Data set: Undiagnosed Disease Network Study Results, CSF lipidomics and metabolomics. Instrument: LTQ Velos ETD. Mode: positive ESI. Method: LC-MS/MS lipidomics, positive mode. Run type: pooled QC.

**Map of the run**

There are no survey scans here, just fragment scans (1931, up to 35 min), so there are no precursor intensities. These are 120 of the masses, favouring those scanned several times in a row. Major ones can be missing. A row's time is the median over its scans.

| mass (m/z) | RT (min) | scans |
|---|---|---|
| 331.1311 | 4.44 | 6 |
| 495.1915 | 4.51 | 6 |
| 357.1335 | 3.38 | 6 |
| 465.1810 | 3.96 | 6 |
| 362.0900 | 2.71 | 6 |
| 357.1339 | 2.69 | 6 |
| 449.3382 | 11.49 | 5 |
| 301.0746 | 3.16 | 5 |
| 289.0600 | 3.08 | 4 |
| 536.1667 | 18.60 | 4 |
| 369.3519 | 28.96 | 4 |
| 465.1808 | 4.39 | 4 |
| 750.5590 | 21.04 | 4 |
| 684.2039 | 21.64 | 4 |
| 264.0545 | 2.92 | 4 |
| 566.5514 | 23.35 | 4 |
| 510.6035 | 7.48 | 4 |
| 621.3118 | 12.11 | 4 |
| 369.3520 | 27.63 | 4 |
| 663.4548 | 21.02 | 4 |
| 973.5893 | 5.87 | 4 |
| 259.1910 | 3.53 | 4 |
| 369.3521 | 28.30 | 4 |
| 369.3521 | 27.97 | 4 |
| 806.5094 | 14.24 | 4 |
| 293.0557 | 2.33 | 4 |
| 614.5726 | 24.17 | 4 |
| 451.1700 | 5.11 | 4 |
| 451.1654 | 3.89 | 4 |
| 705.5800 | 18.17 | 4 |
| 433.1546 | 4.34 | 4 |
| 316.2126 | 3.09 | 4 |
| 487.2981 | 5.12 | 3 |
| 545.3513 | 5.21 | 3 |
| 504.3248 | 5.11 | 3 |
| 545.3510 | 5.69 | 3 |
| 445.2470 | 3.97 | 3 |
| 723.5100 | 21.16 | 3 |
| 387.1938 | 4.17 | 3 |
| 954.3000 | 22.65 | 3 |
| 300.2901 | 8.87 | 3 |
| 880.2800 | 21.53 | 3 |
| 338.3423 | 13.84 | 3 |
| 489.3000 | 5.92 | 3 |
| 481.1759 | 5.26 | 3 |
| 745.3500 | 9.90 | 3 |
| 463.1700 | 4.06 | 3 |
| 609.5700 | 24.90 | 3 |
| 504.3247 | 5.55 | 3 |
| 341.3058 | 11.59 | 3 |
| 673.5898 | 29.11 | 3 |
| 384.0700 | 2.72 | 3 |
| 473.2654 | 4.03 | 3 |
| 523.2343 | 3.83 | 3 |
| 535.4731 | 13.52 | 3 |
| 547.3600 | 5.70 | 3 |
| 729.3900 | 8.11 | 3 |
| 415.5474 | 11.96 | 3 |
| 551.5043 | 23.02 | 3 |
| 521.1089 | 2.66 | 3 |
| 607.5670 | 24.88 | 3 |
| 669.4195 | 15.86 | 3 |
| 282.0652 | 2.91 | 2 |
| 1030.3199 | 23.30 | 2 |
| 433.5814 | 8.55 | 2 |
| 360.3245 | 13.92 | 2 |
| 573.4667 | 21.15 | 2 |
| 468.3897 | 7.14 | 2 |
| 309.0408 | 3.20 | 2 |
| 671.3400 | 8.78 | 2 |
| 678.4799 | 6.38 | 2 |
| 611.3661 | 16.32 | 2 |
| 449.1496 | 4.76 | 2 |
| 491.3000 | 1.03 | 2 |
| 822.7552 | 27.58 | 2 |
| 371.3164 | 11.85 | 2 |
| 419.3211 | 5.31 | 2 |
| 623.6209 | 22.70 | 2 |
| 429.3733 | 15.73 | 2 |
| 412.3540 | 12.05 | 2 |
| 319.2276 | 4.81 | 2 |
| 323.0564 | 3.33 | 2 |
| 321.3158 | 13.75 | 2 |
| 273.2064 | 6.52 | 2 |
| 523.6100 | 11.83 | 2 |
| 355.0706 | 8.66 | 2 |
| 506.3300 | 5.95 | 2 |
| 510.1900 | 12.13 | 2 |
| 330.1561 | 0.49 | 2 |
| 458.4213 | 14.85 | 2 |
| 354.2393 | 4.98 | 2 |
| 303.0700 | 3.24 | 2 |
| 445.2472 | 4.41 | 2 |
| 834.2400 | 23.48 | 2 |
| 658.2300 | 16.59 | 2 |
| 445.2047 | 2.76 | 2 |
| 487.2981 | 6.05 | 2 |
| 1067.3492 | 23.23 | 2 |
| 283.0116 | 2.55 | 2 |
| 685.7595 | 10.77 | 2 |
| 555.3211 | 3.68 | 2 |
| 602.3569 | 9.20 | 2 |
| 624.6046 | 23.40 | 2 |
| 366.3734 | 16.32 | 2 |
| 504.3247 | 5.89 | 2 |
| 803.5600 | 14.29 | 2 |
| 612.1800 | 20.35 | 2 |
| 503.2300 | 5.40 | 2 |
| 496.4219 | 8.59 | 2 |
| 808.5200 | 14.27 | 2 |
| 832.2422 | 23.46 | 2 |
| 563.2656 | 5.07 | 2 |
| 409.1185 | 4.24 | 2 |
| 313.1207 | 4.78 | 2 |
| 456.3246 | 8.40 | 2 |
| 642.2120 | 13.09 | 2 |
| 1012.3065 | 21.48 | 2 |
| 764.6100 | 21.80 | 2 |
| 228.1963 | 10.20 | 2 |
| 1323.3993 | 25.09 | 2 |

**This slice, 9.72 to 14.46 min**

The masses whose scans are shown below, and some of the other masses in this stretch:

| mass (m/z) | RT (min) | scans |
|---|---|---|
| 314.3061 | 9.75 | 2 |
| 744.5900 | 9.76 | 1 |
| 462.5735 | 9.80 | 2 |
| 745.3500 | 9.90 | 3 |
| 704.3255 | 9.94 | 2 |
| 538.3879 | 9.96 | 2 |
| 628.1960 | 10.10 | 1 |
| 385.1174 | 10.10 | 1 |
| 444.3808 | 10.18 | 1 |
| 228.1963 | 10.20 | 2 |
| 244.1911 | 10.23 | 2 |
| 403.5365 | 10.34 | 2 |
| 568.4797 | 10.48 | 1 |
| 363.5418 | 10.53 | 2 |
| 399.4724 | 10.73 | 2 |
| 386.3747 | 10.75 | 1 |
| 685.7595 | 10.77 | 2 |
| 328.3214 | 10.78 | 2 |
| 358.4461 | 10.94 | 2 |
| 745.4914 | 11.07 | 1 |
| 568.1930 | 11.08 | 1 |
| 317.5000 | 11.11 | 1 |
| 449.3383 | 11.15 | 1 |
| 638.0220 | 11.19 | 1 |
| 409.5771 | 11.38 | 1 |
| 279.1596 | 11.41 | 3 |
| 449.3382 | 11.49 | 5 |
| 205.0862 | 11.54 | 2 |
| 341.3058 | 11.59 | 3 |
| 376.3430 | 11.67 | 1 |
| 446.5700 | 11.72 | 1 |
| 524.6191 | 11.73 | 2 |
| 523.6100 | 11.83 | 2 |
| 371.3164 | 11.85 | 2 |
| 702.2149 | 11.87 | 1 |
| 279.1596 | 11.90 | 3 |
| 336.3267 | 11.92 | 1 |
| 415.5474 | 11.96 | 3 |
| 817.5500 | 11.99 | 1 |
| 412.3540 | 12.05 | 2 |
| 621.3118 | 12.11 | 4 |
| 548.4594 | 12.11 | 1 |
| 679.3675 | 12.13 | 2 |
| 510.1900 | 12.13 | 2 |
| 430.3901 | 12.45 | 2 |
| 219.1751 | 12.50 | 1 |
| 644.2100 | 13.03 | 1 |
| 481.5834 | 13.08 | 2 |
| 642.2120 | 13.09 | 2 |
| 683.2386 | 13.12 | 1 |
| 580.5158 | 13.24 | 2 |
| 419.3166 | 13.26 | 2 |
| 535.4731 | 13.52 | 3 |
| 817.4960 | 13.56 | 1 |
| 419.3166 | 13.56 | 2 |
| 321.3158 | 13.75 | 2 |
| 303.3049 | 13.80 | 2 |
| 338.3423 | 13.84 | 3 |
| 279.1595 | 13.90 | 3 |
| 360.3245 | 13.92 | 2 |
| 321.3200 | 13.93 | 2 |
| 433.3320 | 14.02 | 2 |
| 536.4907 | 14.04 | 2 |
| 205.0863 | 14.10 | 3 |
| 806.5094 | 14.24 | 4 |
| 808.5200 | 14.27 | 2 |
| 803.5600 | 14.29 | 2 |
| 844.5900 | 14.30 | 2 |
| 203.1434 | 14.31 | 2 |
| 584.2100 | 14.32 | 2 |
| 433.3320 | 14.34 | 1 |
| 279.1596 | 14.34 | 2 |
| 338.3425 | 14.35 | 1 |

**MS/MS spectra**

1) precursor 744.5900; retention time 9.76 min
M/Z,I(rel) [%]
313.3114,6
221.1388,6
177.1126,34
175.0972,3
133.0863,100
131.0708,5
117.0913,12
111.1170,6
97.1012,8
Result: Ion C38H82NO12+, likely [M+NH4]+ of C38H78O12; structure open. This scan alone may not settle the call.
Structure candidates for C38H78O12 [M+NH4]+, most likely first:
- 38% CCCCCCCCCCCCCCCCOCCOCCOCCOCCOCCOCCOCCOCCOCCOCCOCCO
- 62% other
Peak assignments:
- 97.1012 C7H13+
- 111.1170 C8H15+
- 117.0913 C6H13O2+
- 131.0708 C6H11O3+
- 133.0863 C6H13O3+
- 177.1126 C8H17O4+
- 221.1388 C10H21O5+
- 313.3114 C20H41O2+

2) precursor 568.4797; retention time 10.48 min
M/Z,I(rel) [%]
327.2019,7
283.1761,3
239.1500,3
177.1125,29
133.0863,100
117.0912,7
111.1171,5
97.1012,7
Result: Tentatively CCCCCCCCCCCCCCCCOCCOCCOCCOCCOCCOCCOCCO or a related isomer (C30H62O8, [M+NH4]+). Likely class: Organooxygen compounds.
Peak assignments:
- 97.1012 C7H13+
- 111.1171 C8H15+
- 117.0912 C6H13O2+
- 327.2019 C14H31O8+

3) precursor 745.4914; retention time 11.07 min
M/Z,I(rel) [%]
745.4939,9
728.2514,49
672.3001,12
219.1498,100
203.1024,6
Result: Tentative composition C44H65N4O6+. Another ion of the same compound would help confirm this.
Peak assignments:
- 203.1024 C8H15N2O4+
- 219.1498 C13H19N2O+
- 745.4939 C44H65N4O6+ (precursor)

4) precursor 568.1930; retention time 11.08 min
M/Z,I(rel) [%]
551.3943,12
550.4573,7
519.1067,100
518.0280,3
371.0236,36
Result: Likely siloxane background ion. This scan alone may not settle the call.

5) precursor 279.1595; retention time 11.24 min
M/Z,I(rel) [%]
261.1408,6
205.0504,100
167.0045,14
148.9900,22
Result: Composition C16H23O4+; not identified further. This scan alone may not settle the call. Much of the strong signal is not assigned to this ion.

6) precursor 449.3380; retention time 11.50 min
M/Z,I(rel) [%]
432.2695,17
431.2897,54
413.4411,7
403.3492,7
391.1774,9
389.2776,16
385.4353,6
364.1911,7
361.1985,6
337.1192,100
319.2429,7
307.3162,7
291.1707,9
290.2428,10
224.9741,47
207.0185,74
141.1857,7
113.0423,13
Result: Tentative composition C26H45N2O4+. This scan alone may not settle the call. Much of the strong signal is not assigned to this ion.

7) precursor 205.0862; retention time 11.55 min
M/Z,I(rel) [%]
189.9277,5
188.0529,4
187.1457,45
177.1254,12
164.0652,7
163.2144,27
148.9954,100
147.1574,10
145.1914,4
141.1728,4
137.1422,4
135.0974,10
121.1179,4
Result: Composition C12H13O3+; not identified further. This scan alone may not settle the call. Much of the strong signal is not assigned to this ion.

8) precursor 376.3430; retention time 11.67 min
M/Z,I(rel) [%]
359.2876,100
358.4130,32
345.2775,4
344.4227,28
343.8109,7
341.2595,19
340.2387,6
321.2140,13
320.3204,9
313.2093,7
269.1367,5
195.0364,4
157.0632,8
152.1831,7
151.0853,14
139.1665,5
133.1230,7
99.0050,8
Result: Tentative composition C21H46NO4+. This scan alone may not settle the call. Much of the strong signal is not assigned to this ion.

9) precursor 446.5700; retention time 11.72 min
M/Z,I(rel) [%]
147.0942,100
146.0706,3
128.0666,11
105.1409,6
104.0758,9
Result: Likely siloxane background ion. This scan alone may not settle the call.

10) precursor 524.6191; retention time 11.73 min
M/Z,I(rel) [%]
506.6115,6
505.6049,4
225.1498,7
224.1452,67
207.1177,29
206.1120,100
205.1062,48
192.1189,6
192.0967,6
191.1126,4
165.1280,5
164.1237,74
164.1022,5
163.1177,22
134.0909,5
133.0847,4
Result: Likely inorganic or metal-containing ion. This scan alone may not settle the call.

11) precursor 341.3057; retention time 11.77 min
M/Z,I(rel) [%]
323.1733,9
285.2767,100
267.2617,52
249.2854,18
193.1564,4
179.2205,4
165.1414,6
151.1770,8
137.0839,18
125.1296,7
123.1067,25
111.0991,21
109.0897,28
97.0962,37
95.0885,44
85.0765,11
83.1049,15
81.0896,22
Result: Tentative composition C21H41O3+. This scan alone may not settle the call.

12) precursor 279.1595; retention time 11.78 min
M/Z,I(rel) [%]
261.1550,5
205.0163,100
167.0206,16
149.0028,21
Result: Composition C16H23O4+; not identified further. This scan alone may not settle the call. Much of the strong signal is not assigned to this ion.

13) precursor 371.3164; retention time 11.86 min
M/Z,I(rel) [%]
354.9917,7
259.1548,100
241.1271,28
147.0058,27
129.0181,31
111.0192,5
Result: Composition C22H43O4+; not identified further. This scan alone may not settle the call. Much of the strong signal is not assigned to this ion.

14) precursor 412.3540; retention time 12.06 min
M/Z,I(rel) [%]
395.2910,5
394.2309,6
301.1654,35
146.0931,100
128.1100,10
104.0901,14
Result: Ion C23H46N3O3+, likely [M+H]+ of C23H45N3O3; structure open. This scan alone may not settle the call.
Structure candidates for C23H45N3O3 [M+H]+, most likely first:
- 11% CCCCCCCCCCCCCCCCCC(=O)NC(=N)N(C)CC(=O)OC (in silico)
- 3% CCCCCCCCCCCCCCCCCC(=O)N(CCCC(=O)O)C(=N)N (in silico)
- 86% other
Peak assignments:
- 146.0931 C5H12N3O2+

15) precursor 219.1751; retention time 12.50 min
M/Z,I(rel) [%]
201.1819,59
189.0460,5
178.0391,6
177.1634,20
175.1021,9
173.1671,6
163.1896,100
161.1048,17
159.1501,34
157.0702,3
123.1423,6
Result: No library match. No formula scored well. Mass differences fit C2H2O to 177.1634.

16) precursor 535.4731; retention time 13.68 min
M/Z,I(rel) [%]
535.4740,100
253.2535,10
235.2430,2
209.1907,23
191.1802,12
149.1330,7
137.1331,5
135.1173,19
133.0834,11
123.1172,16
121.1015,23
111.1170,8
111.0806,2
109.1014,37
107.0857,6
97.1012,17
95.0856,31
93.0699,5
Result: Tentative composition C34H63O4+.
Peak assignments:
- 93.0699 C7H9+
- 95.0856 C7H11+
- 97.1012 C7H13+
- 107.0857 C8H11+
- 109.1014 C8H13+
- 111.0806 C7H11O+
- 111.1170 C8H15+
- 121.1015 C9H13+
- 123.1172 C9H15+
- 135.1173 C10H15+
- 137.1331 C10H17+
- 149.1330 C11H17+
- 191.1802 C14H23+
- 209.1907 C14H25O+
- 235.2430 C17H31+
- 253.2535 C17H33O+
- 535.4740 C34H63O4+ (precursor)

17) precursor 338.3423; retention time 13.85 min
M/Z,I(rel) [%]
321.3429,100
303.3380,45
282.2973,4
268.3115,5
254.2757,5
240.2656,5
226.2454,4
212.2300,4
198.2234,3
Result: Tentative composition C22H44NO+. Much of the strong signal is not assigned to this ion.

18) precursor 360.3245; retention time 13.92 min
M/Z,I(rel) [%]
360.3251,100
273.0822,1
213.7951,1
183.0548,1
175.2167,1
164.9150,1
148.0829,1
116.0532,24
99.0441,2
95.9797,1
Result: Tentative composition C22H43NNaO+. Another ion of the same compound would help confirm this.

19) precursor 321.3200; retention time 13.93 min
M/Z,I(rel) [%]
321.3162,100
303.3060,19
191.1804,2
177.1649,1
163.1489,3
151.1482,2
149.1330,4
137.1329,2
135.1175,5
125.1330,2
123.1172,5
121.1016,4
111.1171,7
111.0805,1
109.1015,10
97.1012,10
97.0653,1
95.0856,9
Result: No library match. No formula scored well. By mass alone: 121.1016 C9H13+, 111.1171 C8H15+, 109.1015 C8H13+, 97.1012 C7H13+, 95.0856 C7H11+.

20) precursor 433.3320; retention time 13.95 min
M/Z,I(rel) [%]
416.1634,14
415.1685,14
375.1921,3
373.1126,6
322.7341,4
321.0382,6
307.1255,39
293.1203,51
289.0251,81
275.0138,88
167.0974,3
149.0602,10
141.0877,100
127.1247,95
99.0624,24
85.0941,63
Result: Tentative composition C27H45O4+. This scan alone may not settle the call. Much of the strong signal is not assigned to this ion.

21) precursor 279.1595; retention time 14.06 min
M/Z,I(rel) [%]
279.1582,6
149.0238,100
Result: Ion C16H23O4+, likely [M+H]+ of C16H22O4; structure open. Likely class: Benzene and substituted derivatives. This scan alone may not settle the call.
Structure candidates for C16H22O4 [M+H]+, most likely first:
- 33% Dibutyl phthalate, CCCCOC(=O)c1ccccc1C(=O)OCCCC
- 6% Octyl hydrogen phthalate, CCCCCCCCOC(=O)c1ccccc1C(=O)O
- 6% Diisobutyl phthalate, CC(C)COC(=O)c1ccccc1C(=O)OCC(C)C
- 55% other
Peak assignments:
- 149.0238 C8H5O3+ (loss of C8H18O)
- 279.1582 C16H23O4+ (precursor)

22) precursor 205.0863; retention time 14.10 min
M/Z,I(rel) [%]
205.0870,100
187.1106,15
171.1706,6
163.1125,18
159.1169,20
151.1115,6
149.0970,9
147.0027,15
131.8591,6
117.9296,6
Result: Tentative composition C12H13O3+. This scan alone may not settle the call.

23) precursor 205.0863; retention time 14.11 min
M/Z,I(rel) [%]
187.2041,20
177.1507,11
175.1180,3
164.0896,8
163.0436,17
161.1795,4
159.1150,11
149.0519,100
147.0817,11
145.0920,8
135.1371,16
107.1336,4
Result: Tentative composition C12H13O3+. This scan alone may not settle the call. Much of the strong signal is not assigned to this ion.

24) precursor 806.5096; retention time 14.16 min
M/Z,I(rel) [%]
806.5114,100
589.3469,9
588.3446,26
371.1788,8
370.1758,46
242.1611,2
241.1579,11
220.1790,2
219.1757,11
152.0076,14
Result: Tentatively CC(C)Cc1cc(Cn2c(=O)n(Cc3cc(CC(C)C)c(O)c(C(C)(C)C)c3)c(=O)n(Cc3cc(CC(C)C)c(O)c(C(C)(C)C)c3)c2=O)cc(C(C)(C)C)c1O or a related isomer (C48H69N3O6, [M+Na]+). Likely class: Benzene and substituted derivatives.
Peak assignments:
- 152.0076 C3H3N3NaO3+
- 219.1757 C15H23O+
- 806.5114 C48H69N3NaO6+ (precursor)

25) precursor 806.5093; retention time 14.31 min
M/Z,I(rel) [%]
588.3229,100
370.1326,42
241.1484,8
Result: Ion C48H69N3NaO6+, likely [M+Na]+ of C48H69N3O6; structure open. Likely class: Benzene and substituted derivatives. This scan alone may not settle the call.
Peak assignments:
- 588.3229 C36H43N3NaO3+

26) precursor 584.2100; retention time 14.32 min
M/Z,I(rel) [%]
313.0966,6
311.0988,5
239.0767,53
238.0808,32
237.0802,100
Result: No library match. Candidate ion formulas, none certain: C28H35NNaO11+ 0.33.

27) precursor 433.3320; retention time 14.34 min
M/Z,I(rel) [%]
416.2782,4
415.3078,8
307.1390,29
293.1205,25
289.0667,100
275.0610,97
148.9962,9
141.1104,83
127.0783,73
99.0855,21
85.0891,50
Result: Tentative composition C27H45O4+. This scan alone may not settle the call. Much of the strong signal is not assigned to this ion.

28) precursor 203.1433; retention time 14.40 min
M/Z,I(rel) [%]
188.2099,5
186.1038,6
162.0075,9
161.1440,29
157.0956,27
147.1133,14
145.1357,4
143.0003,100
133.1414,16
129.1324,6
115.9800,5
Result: Tentative composition C14H19O+. This scan alone may not settle the call. Much of the strong signal is not assigned to this ion.

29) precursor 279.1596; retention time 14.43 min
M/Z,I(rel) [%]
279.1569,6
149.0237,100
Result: Ion C16H23O4+, likely [M+H]+ of C16H22O4; structure open. Likely class: Benzene and substituted derivatives. This scan alone may not settle the call.
Peak assignments:
- 149.0237 C8H5O3+ (loss of C8H18O)
- 279.1569 C16H23O4+ (precursor)

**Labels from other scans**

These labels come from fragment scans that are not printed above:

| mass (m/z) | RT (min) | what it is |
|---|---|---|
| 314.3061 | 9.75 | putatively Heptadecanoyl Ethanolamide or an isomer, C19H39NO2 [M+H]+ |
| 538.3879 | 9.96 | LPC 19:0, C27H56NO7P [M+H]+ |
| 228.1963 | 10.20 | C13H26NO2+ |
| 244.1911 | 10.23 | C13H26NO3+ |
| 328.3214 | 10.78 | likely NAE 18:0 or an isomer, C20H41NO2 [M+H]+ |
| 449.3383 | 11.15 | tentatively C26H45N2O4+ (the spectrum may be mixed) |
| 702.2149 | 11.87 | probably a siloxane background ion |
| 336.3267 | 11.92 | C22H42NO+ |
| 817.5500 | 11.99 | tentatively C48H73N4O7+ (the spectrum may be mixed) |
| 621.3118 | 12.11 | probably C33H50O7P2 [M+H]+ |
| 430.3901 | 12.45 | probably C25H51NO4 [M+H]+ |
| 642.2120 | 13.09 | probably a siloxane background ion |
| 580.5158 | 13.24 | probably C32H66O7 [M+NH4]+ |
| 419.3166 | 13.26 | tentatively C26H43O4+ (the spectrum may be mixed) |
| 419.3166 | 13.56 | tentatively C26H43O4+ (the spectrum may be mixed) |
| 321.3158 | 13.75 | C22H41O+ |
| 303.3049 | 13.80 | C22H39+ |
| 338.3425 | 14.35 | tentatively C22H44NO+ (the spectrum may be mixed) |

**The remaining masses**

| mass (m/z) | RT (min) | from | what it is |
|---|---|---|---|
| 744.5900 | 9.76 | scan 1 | probably C38H78O12 [M+NH4]+ |
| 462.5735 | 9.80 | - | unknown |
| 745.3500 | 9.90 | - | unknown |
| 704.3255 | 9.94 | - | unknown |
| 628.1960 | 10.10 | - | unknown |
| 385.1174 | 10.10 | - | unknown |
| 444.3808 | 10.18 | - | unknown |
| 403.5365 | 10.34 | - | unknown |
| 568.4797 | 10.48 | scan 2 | tentatively CCCCCCCCCCCCCCCCOCCOCCOCCOCCOCCOCCOCCO or an isomer, C30H62O8 [M+NH4]+, usually a lab contaminant |
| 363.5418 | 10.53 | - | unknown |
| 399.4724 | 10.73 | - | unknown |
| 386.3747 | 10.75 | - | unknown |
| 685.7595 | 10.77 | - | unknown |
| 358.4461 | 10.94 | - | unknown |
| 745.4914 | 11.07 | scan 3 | tentatively C44H65N4O6+ |
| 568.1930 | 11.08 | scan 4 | probably a siloxane background ion |
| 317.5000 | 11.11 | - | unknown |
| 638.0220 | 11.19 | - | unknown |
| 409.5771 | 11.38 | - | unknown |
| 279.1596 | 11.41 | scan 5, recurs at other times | probably C16H23O4+ (the spectrum may be mixed) (perhaps background, or a peak's tail) |
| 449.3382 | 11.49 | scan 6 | tentatively C26H45N2O4+ (the spectrum may be mixed) |
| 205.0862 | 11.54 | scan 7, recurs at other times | probably C12H13O3+ (the spectrum may be mixed) (perhaps background, or a peak's tail) |
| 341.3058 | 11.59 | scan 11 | tentatively C21H41O3+ |
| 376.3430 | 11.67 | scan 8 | tentatively C21H46NO4+ (the spectrum may be mixed) |
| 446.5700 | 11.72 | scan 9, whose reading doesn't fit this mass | unknown |
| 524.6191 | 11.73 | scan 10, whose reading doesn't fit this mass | unknown |
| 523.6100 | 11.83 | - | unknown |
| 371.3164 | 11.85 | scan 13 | probably C22H43O4+ (the spectrum may be mixed) |
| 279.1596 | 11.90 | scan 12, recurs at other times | probably C16H23O4+ (the spectrum may be mixed) (perhaps background, or a peak's tail) |
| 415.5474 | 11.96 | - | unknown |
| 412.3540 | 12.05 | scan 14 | probably C23H45N3O3 [M+H]+ |
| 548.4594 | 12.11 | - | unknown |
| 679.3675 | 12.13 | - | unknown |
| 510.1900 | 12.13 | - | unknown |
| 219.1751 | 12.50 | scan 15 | unknown |
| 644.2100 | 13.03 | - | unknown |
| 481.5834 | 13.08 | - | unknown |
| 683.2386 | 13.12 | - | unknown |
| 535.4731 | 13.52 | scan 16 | tentatively C34H63O4+ |
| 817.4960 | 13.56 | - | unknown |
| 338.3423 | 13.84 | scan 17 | tentatively C22H44NO+ (the spectrum may be mixed) |
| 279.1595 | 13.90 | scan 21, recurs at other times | probably C16H22O4 [M+H]+ (perhaps background, or a peak's tail) |
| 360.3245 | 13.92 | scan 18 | tentatively C22H43NNaO+ |
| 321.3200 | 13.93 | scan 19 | unknown |
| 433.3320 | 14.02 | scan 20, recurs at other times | tentatively C27H45O4+ (the spectrum may be mixed) (perhaps background, or a peak's tail) |
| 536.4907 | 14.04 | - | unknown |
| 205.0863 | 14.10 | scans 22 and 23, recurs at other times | tentatively C12H13O3+ (perhaps background, or a peak's tail) |
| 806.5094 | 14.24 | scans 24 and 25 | tentatively CC(C)Cc1cc(Cn2c(=O)n(Cc3cc(CC(C)C)c(O)c(C(C)(C)C)c3)c(=O)n(Cc3cc(CC(C)C)c(O)c(C(C)(C)C)c3)c2=O)cc(C(C)(C)C)c1O or an isomer, C48H69N3O6 [M+Na]+, usually a lab contaminant |
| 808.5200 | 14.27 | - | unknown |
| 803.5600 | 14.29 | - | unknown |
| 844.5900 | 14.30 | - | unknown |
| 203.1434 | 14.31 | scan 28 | tentatively C14H19O+ (the spectrum may be mixed) |
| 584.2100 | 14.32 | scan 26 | unknown |
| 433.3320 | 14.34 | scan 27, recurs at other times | tentatively C27H45O4+ (the spectrum may be mixed) (perhaps background, or a peak's tail) |
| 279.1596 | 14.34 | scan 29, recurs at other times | probably C16H22O4 [M+H]+ (perhaps background, or a peak's tail) |